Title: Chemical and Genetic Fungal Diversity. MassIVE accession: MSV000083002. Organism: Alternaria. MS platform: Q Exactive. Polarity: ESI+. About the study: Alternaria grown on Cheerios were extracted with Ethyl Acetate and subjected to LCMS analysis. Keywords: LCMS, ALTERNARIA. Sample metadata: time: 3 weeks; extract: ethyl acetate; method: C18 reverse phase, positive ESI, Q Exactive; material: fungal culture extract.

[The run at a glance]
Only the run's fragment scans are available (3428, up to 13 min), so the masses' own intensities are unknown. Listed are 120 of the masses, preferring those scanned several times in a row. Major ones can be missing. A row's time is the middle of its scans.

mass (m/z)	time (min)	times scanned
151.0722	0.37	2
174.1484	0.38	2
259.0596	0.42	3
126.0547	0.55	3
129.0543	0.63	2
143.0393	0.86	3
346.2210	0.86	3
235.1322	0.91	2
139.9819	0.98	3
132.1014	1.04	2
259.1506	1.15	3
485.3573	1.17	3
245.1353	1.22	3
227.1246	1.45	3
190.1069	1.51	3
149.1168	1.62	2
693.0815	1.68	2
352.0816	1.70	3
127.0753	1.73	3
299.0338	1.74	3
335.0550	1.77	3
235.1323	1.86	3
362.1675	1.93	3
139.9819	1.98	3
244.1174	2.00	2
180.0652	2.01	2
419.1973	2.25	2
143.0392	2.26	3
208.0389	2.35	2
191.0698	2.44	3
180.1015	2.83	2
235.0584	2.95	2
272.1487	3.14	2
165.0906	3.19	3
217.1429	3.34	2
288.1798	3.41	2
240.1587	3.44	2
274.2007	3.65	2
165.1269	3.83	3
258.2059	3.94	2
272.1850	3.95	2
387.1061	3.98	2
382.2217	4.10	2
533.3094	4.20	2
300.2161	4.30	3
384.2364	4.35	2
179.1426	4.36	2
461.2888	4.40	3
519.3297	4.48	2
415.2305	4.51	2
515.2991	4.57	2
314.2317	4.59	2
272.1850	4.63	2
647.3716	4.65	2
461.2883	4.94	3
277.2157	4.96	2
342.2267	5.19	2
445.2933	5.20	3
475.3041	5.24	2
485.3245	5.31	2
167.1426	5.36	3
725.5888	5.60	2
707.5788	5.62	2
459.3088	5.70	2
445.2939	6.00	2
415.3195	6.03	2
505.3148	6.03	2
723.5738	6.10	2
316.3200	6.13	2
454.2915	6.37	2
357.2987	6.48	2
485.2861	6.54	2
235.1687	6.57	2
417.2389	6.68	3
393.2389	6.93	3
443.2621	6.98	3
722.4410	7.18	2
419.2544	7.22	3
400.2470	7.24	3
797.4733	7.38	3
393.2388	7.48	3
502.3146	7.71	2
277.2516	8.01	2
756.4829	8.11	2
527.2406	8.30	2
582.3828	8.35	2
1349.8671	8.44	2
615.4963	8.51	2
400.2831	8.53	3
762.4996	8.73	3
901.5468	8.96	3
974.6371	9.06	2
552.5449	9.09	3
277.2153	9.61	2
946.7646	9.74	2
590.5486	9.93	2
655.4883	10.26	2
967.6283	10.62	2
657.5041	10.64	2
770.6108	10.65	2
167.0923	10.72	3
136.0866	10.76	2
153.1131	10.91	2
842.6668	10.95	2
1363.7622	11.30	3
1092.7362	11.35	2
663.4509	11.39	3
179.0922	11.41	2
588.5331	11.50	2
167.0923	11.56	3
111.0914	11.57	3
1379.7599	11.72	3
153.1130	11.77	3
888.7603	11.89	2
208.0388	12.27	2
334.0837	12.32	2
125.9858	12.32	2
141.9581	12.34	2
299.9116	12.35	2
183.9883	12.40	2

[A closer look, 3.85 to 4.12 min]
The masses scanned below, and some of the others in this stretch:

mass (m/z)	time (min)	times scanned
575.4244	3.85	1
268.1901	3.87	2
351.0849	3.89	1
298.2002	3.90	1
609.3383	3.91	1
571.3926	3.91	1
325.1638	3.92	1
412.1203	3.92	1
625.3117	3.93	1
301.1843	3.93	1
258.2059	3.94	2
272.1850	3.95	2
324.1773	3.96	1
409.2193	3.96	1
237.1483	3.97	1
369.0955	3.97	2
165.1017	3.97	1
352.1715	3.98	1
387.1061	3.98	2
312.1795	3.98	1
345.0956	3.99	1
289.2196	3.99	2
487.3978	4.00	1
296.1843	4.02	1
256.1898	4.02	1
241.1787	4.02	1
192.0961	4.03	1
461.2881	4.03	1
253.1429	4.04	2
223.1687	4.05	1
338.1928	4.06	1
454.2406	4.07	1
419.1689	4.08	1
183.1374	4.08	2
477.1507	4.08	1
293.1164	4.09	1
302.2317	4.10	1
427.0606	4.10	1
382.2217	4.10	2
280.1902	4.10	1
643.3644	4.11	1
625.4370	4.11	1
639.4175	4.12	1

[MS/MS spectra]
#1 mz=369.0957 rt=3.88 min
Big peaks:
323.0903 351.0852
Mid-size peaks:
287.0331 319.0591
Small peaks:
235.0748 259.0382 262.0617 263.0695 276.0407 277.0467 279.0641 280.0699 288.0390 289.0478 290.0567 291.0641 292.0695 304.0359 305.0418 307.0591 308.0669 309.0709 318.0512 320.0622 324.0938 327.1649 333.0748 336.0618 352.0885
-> C20H17O7+; most likely C20H16O7 as [M+H]+. No structure assigned.
Peaks:
- m/z 279.0641 C17H11O4+ (loss of C3H6O3)
- m/z 291.0641 C18H11O4+ (loss of C2H6O3)
- m/z 319.0591 C19H11O5+
- m/z 323.0903 C19H15O5+ (loss of CH2O2)
- m/z 351.0852 C20H15O6+ (loss of H2O)

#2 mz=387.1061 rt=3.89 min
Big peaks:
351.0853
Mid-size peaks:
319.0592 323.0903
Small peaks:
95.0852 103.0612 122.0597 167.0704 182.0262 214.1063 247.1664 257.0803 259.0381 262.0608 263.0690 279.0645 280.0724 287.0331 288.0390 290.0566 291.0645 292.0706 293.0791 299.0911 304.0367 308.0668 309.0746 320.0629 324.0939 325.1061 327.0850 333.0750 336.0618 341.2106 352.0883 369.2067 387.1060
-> C20H19O8+; most likely C20H18O8 as [M+H]+. No structure assigned.
Ranked candidates for C20H18O8 [M+H]+:
- Diferulic acid, COc1cc(C=CC(=O)O)cc(-c2cc(C=CC(=O)O)cc(OC)c2O)c1O (13%)
- DCA-CC, COc1cc(C2Oc3c(OC)cc(C=CC(=O)O)cc3C2C(=O)O)ccc1O (7%)
- COc1cc(C=CC(=O)O)cc(-c2c(C=CC(=O)O)ccc(O)c2OC)c1O (5%)
- COc1cc(C=C(C(=O)O)c2c(C=CC(=O)O)ccc(OC)c2O)ccc1O (3%)
- not listed (72%)
Peaks:
- m/z 279.0645 C17H11O4+ (loss of C3H8O4)
- m/z 291.0645 C18H11O4+
- m/z 319.0592 C19H11O5+
- m/z 323.0903 C19H15O5+ (loss of CH2O2 + H2O)
- m/z 351.0853 C20H15O6+ (loss of 2 H2O)
- m/z 387.1060 precursor

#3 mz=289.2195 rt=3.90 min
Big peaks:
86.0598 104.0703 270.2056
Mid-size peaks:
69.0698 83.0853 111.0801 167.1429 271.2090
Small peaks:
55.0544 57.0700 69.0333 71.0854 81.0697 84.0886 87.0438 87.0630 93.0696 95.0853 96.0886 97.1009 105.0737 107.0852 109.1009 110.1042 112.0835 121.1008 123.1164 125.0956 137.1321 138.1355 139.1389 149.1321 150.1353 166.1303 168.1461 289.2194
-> Fragments with one fitting formula: 97.1009 C7H13+, 87.0438 C4H7O2+, 86.0598 C4H8NO+, 83.0853 C6H11+, 81.0697 C6H9+, 69.0698 C5H9+, 57.0700 C4H9+, 55.0544 C4H7+. No formula scored well. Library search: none.

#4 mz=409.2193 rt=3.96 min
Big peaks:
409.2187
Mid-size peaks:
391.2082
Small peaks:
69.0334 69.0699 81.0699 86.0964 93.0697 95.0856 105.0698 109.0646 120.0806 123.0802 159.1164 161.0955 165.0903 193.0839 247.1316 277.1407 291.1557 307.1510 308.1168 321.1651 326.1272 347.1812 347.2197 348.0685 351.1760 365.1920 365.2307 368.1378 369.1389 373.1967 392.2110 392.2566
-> Best ion formula, uncertain: C20H34NaO7+. A better scan would help confirm this.
Peaks:
- m/z 193.0839 C9H14NaO3+
- m/z 307.1510 C15H24NaO5+ (loss of C5H10O2)
- m/z 347.1812 C18H28NaO5+ (loss of C2H6O2)
- m/z 351.1760 C17H28NaO6+ (loss of C3H6O)
- m/z 365.1920 C18H30NaO6+ (loss of C2H4O)
- m/z 391.2082 C20H32NaO6+ (loss of H2O)
- m/z 409.2187 precursor

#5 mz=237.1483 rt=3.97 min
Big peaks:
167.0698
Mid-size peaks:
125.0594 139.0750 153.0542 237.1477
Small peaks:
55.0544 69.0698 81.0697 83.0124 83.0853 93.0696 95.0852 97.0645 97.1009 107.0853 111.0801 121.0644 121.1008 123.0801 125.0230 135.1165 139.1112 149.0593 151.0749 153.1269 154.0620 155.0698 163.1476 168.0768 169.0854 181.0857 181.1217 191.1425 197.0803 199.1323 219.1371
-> The ion is C14H21O3+.
Peaks:
- m/z 69.0698 C5H9+ (loss of C9H12O3)
- m/z 83.0853 C6H11+ (loss of C8H10O3)
- m/z 111.0801 C7H11O+ (loss of C7H10O2)
- m/z 125.0594 C7H9O2+ (loss of C7H12O)
- m/z 139.0750 C8H11O2+ (loss of C6H10O)
- m/z 149.0593 C9H9O2+ (loss of C5H12O)
- m/z 153.0542 C8H9O3+ (loss of C6H12)
- m/z 155.0698 C8H11O3+ (loss of C6H10)
- m/z 167.0698 C9H11O3+ (loss of C5H10)
- m/z 169.0854 C9H13O3+ (loss of C5H8)
- m/z 181.1217 C11H17O2+ (loss of C3H4O)
- m/z 237.1477 precursor

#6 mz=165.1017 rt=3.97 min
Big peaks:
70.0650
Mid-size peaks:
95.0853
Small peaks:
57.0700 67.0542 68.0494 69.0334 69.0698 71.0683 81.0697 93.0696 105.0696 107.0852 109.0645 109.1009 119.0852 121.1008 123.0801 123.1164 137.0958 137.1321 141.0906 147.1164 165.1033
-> C9H13N2O+; most likely C9H12N2O as [M+H]+. No structure assigned.
Ranked candidates for C9H12N2O [M+H]+:
- pyrrolidin-2-yl(pyrrol-1-yl)methanone, O=C(C1CCCN1)n1cccc1 (10%)
- not listed (90%)
Peaks:
- m/z 68.0494 C4H6N+ (loss of C5H7NO)
- m/z 70.0650 C4H8N+ (loss of C5H5NO)
- m/z 81.0697 C6H9+ (loss of C3H4N2O)
- m/z 95.0853 C7H11+ (loss of C2H2N2O)
- m/z 107.0852 C8H11+ (loss of CH2N2O)
- m/z 109.1009 C8H13+ (loss of CN2O)
- m/z 123.0801 C8H11O+ (loss of CH2N2)
- m/z 165.1033 precursor

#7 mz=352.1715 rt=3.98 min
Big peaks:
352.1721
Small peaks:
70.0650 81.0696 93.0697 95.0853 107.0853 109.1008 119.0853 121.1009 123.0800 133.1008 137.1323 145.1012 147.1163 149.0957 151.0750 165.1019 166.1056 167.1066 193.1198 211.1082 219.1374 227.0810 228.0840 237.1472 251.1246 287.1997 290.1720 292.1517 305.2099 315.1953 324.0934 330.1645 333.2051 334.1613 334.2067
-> Best ion formula, uncertain: C16H27NNaO6+. Another ion of the same compound would help confirm this.
Peaks:
- m/z 70.0650 C4H8N+
- m/z 81.0696 C6H9+
- m/z 93.0697 C7H9+
- m/z 95.0853 C7H11+
- m/z 107.0853 C8H11+
- m/z 109.1008 C8H13+
- m/z 119.0853 C9H11+
- m/z 123.0800 C8H11O+
- m/z 133.1008 C10H13+
- m/z 137.1323 C10H17+
- m/z 145.1012 C11H13+
- m/z 147.1163 C11H15+
- m/z 149.0957 C10H13O+
- m/z 151.0750 C9H11O2+
- m/z 193.1198 C10H18NaO2+ (loss of C6H9NO4)
- m/z 219.1374 C14H19O2+
- m/z 237.1472 C14H21O3+ (loss of C2H6NNaO3)
- m/z 251.1246 C12H20NaO4+ (loss of C4H7NO2)
- m/z 290.1720 C15H25NNaO3+ (loss of CH2O3)
- m/z 292.1517 C14H23NNaO4+ (loss of C2H4O2)
- m/z 334.1613 C16H25NNaO5+ (loss of H2O)
- m/z 352.1721 precursor

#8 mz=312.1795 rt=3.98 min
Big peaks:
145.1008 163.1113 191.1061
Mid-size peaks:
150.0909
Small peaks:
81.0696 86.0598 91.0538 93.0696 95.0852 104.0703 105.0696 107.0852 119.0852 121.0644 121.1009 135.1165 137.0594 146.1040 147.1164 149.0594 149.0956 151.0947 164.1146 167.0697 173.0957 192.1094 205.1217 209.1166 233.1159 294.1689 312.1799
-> The ion is C16H26NO5+.
Peaks:
- m/z 86.0598 C4H8NO+
- m/z 119.0852 C9H11+ (loss of C7H15NO5)
- m/z 145.1008 C11H13+ (loss of C5H13NO5)
- m/z 147.1164 C11H15+ (loss of C5H11NO5)
- m/z 150.0909 C9H12NO+ (loss of C7H14O4)
- m/z 163.1113 C11H15O+ (loss of C5H11NO4)
- m/z 191.1061 C12H15O2+ (loss of C4H11NO3)
- m/z 312.1799 precursor

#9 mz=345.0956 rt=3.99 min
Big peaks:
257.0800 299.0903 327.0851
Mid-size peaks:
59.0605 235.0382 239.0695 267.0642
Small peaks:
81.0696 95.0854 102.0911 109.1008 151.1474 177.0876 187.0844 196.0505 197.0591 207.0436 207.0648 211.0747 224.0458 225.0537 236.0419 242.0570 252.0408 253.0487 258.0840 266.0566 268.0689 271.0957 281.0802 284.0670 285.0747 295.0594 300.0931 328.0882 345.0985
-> C18H17O7+; most likely C18H16O7 as [M+H]+. No structure assigned.
Ranked candidates for C18H16O7 [M+H]+:
- COc1cc(C=O)cc(-c2cc(C=CC(=O)O)cc(OC)c2O)c1O (23%)
- COC(=O)C(=Cc1ccc(O)c(O)c1)c1c(C=O)ccc(OC)c1O (3%)
- not listed (74%)
Peaks:
- m/z 81.0696 C6H9+
- m/z 95.0854 C7H11+
- m/z 207.0648 C11H11O4+ (loss of C7H6O3)
- m/z 211.0747 C14H11O2+ (loss of C4H6O5)
- m/z 225.0537 C14H9O3+ (loss of C4H8O4)
- m/z 239.0695 C15H11O3+ (loss of C3H6O4)
- m/z 253.0487 C15H9O4+ (loss of C3H8O3)
- m/z 257.0800 C15H13O4+ (loss of C3H4O3)
- m/z 266.0566 C16H10O4+•
- m/z 267.0642 C16H11O4+ (loss of C2H6O3)
- m/z 271.0957 C16H15O4+ (loss of C2H2O3)
- m/z 281.0802 C17H13O4+ (loss of CH2O2 + H2O)
- m/z 285.0747 C16H13O5+ (loss of C2H4O2)
- m/z 299.0903 C17H15O5+ (loss of CH2O2)
- m/z 327.0851 C18H15O6+ (loss of H2O)
- m/z 345.0985 precursor

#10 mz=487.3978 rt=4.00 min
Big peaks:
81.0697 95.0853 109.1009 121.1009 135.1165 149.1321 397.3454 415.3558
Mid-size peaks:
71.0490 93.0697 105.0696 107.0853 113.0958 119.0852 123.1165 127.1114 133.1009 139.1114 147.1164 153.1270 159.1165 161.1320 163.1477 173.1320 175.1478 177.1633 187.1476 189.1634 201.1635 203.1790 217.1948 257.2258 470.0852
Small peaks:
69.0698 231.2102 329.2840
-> C28H55O6+; most likely C28H54O6 as [M+H]+. No structure assigned.
Peaks:
- m/z 69.0698 C5H9+
- m/z 71.0490 C4H7O+
- m/z 81.0697 C6H9+
- m/z 93.0697 C7H9+
- m/z 95.0853 C7H11+
- m/z 105.0696 C8H9+
- m/z 107.0853 C8H11+
- m/z 109.1009 C8H13+
- m/z 113.0958 C7H13O+
- m/z 119.0852 C9H11+
- m/z 127.1114 C8H15O+
- m/z 133.1009 C10H13+
- m/z 135.1165 C10H15+
- m/z 139.1114 C9H15O+
- m/z 147.1164 C11H15+
- m/z 149.1321 C11H17+
- m/z 153.1270 C10H17O+
- m/z 159.1165 C12H15+
- m/z 161.1320 C12H17+
- m/z 163.1477 C12H19+
- m/z 173.1320 C13H17+
- m/z 175.1478 C13H19+
- m/z 177.1633 C13H21+
- m/z 187.1476 C14H19+
- m/z 189.1634 C14H21+
- m/z 201.1635 C15H21+
- m/z 203.1790 C15H23+
- m/z 217.1948 C16H25+
- m/z 231.2102 C17H27+
- m/z 257.2258 C19H29+
- m/z 397.3454 C28H45O+
- m/z 415.3558 C28H47O2+

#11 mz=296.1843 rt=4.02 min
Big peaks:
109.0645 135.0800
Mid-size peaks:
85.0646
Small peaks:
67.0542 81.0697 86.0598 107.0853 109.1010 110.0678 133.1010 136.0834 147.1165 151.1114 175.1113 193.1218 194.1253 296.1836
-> Best ion formula, uncertain: C16H26NO4+.
Peaks:
- m/z 85.0646 C5H9O+
- m/z 107.0853 C8H11+ (loss of C8H15NO4)
- m/z 109.0645 C7H9O+ (loss of C9H17NO3)
- m/z 135.0800 C9H11O+ (loss of C7H15NO3)
- m/z 193.1218 C12H17O2+ (loss of C4H9NO2)
- m/z 296.1836 precursor

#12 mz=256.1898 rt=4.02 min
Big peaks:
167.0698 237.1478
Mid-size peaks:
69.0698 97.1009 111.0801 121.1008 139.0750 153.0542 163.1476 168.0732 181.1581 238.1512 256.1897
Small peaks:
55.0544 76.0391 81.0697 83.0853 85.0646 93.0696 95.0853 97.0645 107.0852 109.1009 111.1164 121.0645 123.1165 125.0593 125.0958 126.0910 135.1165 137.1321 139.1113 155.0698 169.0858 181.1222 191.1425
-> The ion is C14H26NO3+.

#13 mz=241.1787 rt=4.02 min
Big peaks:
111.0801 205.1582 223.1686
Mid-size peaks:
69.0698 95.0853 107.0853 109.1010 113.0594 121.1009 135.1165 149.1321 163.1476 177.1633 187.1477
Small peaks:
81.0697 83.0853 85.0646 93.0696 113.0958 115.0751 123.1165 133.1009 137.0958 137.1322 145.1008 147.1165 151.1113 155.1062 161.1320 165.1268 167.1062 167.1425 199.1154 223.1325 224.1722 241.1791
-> C14H25O3+; most likely C14H24O3 as [M+H]+. No structure assigned.
Peaks:
- m/z 69.0698 C5H9+ (loss of C9H16O3)
- m/z 81.0697 C6H9+ (loss of C8H16O3)
- m/z 83.0853 C6H11+ (loss of C8H14O3)
- m/z 85.0646 C5H9O+ (loss of C9H16O2)
- m/z 93.0696 C7H9+ (loss of C7H16O3)
- m/z 95.0853 C7H11+ (loss of C7H14O3)
- m/z 107.0853 C8H11+ (loss of C6H14O3)
- m/z 109.1010 C8H13+ (loss of C6H12O3)
- m/z 111.0801 C7H11O+ (loss of C7H14O2)
- m/z 113.0594 C6H9O2+ (loss of C8H16O)
- m/z 113.0958 C7H13O+ (loss of C7H12O2)
- m/z 115.0751 C6H11O2+ (loss of C8H14O)
- m/z 135.1165 C10H15+ (loss of C4H10O3)
- m/z 137.0958 C9H13O+ (loss of C5H12O2)
- m/z 137.1322 C10H17+ (loss of C4H8O3)
- m/z 145.1008 C11H13+
- m/z 147.1165 C11H15+
- m/z 149.1321 C11H17+ (loss of C3H8O3)
- m/z 151.1113 C10H15O+ (loss of C4H10O2)
- m/z 155.1062 C9H15O2+ (loss of C5H10O)
- m/z 161.1320 C12H17+
- m/z 163.1476 C12H19+ (loss of C2H6O3)
- m/z 165.1268 C11H17O+ (loss of C3H8O2)
- m/z 167.1062 C10H15O2+ (loss of C4H10O)
- m/z 167.1425 C11H19O+ (loss of C3H6O2)
- m/z 177.1633 C13H21+ (loss of CH2O2 + H2O)
- m/z 187.1477 C14H19+ (loss of 3 H2O)
- m/z 205.1582 C14H21O+ (loss of 2 H2O)
- m/z 223.1686 C14H23O2+ (loss of H2O)
- m/z 241.1791 precursor

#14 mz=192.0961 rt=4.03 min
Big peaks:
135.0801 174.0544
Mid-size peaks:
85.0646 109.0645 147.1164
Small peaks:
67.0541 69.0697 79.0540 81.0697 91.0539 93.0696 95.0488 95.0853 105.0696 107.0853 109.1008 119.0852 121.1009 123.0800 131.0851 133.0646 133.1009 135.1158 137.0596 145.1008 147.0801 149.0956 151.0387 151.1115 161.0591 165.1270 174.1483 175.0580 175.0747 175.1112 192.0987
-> Fragments with one fitting formula: 147.1164 C11H15+, 145.1008 C11H13+, 133.1009 C10H13+, 119.0852 C9H11+. No formula scored well. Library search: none.

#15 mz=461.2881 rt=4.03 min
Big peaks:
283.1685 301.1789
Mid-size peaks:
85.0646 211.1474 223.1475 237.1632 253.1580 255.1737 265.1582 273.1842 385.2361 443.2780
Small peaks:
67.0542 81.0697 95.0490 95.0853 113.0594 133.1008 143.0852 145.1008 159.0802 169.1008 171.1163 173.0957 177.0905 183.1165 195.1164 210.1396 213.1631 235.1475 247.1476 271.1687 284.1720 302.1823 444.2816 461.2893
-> The ion is C27H41O6+.
Peaks:
- m/z 67.0542 C5H7+
- m/z 81.0697 C6H9+
- m/z 85.0646 C5H9O+
- m/z 95.0490 C6H7O+
- m/z 95.0853 C7H11+
- m/z 113.0594 C6H9O2+
- m/z 133.1008 C10H13+
- m/z 143.0852 C11H11+
- m/z 145.1008 C11H13+
- m/z 159.0802 C11H11O+
- m/z 169.1008 C13H13+
- m/z 171.1163 C13H15+
- m/z 173.0957 C12H13O+
- m/z 177.0905 C11H13O2+
- m/z 183.1165 C14H15+
- m/z 195.1164 C15H15+
- m/z 211.1474 C16H19+
- m/z 213.1631 C16H21+
- m/z 223.1475 C17H19+
- m/z 235.1475 C18H19+
- m/z 237.1632 C18H21+
- m/z 247.1476 C19H19+
- m/z 253.1580 C18H21O+
- m/z 255.1737 C18H23O+
- m/z 271.1687 C18H23O2+ (loss of C9H18O4)
- m/z 273.1842 C18H25O2+ (loss of C9H16O4)
- m/z 283.1685 C19H23O2+ (loss of C8H18O4)
- m/z 301.1789 C19H25O3+ (loss of C8H16O3)
- m/z 385.2361 C24H33O4+ (loss of C3H8O2)
- m/z 443.2780 C27H39O5+ (loss of H2O)
- m/z 461.2893 precursor

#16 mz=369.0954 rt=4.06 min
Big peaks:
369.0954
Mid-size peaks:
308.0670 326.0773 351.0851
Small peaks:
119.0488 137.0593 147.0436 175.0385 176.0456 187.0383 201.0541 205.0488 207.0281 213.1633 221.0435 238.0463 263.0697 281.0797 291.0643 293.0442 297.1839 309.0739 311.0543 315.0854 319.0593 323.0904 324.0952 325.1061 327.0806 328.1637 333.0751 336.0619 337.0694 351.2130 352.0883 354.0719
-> The ion is C20H17O7+.
Peaks:
- m/z 119.0488 C8H7O+
- m/z 137.0593 C8H9O2+
- m/z 147.0436 C9H7O2+
- m/z 175.0385 C10H7O3+ (loss of C10H10O4)
- m/z 187.0383 C11H7O3+ (loss of C9H10O4)
- m/z 201.0541 C12H9O3+ (loss of C8H8O4)
- m/z 205.0488 C11H9O4+ (loss of C9H8O3)
- m/z 207.0281 C10H7O5+ (loss of C10H10O2)
- m/z 221.0435 C11H9O5+ (loss of C9H8O2)
- m/z 238.0463 C11H10O6+•
- m/z 263.0697 C17H11O3+ (loss of C3H6O4)
- m/z 281.0797 C17H13O4+ (loss of C3H4O3)
- m/z 291.0643 C18H11O4+ (loss of C2H6O3)
- m/z 293.0442 C17H9O5+ (loss of C3H8O2)
- m/z 308.0670 C18H12O5+•
- m/z 309.0739 C18H13O5+ (loss of C2H4O2)
- m/z 311.0543 C17H11O6+ (loss of C3H6O)
- m/z 315.0854 C17H15O6+ (loss of C3H2O)
- m/z 319.0593 C19H11O5+
- m/z 323.0904 C19H15O5+ (loss of CH2O2)
- m/z 325.1061 C19H17O5+ (loss of CO2)
- m/z 326.0773 C18H14O6+•
- m/z 333.0751 C20H13O5+ (loss of 2 H2O)
- m/z 337.0694 C19H13O6+ (loss of CH4O)
- m/z 351.0851 C20H15O6+ (loss of H2O)
- m/z 354.0719 C19H14O7+•
- m/z 369.0954 precursor

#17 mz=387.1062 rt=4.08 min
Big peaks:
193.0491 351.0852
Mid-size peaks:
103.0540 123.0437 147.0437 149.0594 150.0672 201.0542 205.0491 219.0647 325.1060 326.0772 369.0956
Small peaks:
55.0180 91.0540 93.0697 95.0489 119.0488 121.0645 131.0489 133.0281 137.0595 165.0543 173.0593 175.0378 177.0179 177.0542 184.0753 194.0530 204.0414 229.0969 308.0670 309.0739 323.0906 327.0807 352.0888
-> C20H19O8+; most likely C20H18O8 as [M+H]+. No structure assigned.
Ranked candidates for C20H18O8 [M+H]+:
- DCA-CC, COc1cc(C2Oc3c(OC)cc(C=CC(=O)O)cc3C2C(=O)O)ccc1O (9%)
- COc1cc(C=CC(=O)O)ccc1Oc1cc(C=CC(=O)O)cc(OC)c1O (4%)
- not listed (87%)
Peaks:
- m/z 55.0180 C3H3O+
- m/z 91.0540 C7H7+
- m/z 93.0697 C7H9+
- m/z 95.0489 C6H7O+
- m/z 103.0540 C8H7+
- m/z 119.0488 C8H7O+
- m/z 121.0645 C8H9O+
- m/z 123.0437 C7H7O2+
- m/z 131.0489 C9H7O+
- m/z 133.0281 C8H5O2+
- m/z 137.0595 C8H9O2+
- m/z 147.0437 C9H7O2+
- m/z 149.0594 C9H9O2+
- m/z 150.0672 C9H10O2+•
- m/z 165.0543 C9H9O3+
- m/z 173.0593 C11H9O2+
- m/z 175.0378 C10H7O3+
- m/z 177.0179 C9H5O4+
- m/z 177.0542 C10H9O3+
- m/z 193.0491 C10H9O4+ (loss of C10H10O4)
- m/z 201.0542 C12H9O3+ (loss of C8H10O5)
- m/z 205.0491 C11H9O4+ (loss of C9H10O4)
- m/z 219.0647 C12H11O4+ (loss of C8H8O4)
- m/z 308.0670 C18H12O5+•
- m/z 309.0739 C18H13O5+ (loss of C2H6O3)
- m/z 323.0906 C19H15O5+ (loss of CH2O2 + H2O)
- m/z 325.1060 C19H17O5+ (loss of CH2O3)
- m/z 326.0772 C18H14O6+•
- m/z 351.0852 C20H15O6+ (loss of 2 H2O)
- m/z 369.0956 C20H17O7+ (loss of H2O)

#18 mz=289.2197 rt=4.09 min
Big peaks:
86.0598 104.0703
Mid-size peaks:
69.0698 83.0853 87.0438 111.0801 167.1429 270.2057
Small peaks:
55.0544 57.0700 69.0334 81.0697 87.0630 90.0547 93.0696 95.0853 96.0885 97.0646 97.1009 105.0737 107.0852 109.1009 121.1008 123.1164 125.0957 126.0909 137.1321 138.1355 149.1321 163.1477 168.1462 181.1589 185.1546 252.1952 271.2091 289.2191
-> Fragments with one fitting formula: 97.1009 C7H13+, 87.0438 C4H7O2+, 86.0598 C4H8NO+, 83.0853 C6H11+, 81.0697 C6H9+, 69.0698 C5H9+. No formula scored well. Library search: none.

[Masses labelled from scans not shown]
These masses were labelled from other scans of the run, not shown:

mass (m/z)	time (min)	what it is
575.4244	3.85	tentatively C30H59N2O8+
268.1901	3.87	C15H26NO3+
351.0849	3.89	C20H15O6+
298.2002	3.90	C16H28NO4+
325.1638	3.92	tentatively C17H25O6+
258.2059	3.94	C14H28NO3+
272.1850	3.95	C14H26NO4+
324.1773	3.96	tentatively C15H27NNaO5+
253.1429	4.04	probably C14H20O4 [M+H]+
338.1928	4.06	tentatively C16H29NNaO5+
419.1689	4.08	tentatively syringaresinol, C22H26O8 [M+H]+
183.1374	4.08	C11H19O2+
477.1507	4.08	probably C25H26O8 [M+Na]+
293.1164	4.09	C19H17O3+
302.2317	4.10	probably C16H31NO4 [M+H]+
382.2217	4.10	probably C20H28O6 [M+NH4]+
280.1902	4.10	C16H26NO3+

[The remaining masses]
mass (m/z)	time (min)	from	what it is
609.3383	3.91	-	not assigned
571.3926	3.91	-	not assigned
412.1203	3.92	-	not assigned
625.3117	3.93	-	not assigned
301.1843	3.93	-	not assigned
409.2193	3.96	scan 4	tentatively C20H34NaO7+
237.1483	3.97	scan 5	C14H21O3+
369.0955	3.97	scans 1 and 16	probably C20H16O7 [M+H]+
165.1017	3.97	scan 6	probably C9H12N2O [M+H]+
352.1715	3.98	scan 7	tentatively C16H27NNaO6+
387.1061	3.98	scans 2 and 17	probably C20H18O8 [M+H]+
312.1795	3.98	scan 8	C16H26NO5+
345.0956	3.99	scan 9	probably C18H16O7 [M+H]+
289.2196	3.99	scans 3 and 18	not assigned
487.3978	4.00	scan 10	probably C28H54O6 [M+H]+
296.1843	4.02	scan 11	tentatively C16H26NO4+
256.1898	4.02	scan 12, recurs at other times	probably C14H26NO3+ (perhaps background, or a peak's tail)
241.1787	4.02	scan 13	probably C14H24O3 [M+H]+
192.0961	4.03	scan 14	not assigned
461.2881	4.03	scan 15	C27H41O6+
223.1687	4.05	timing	probably [M+H-H2O]+ of the molecule that gives 241.1787 (C14H24O3)
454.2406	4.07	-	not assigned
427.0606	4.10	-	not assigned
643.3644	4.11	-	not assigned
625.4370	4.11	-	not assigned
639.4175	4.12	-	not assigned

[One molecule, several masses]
- At 4.02 min, 2 masses probably come from one molecule, C14H24O3: 241.1787 [M+H]+ and 223.1687 [M+H-H2O]+.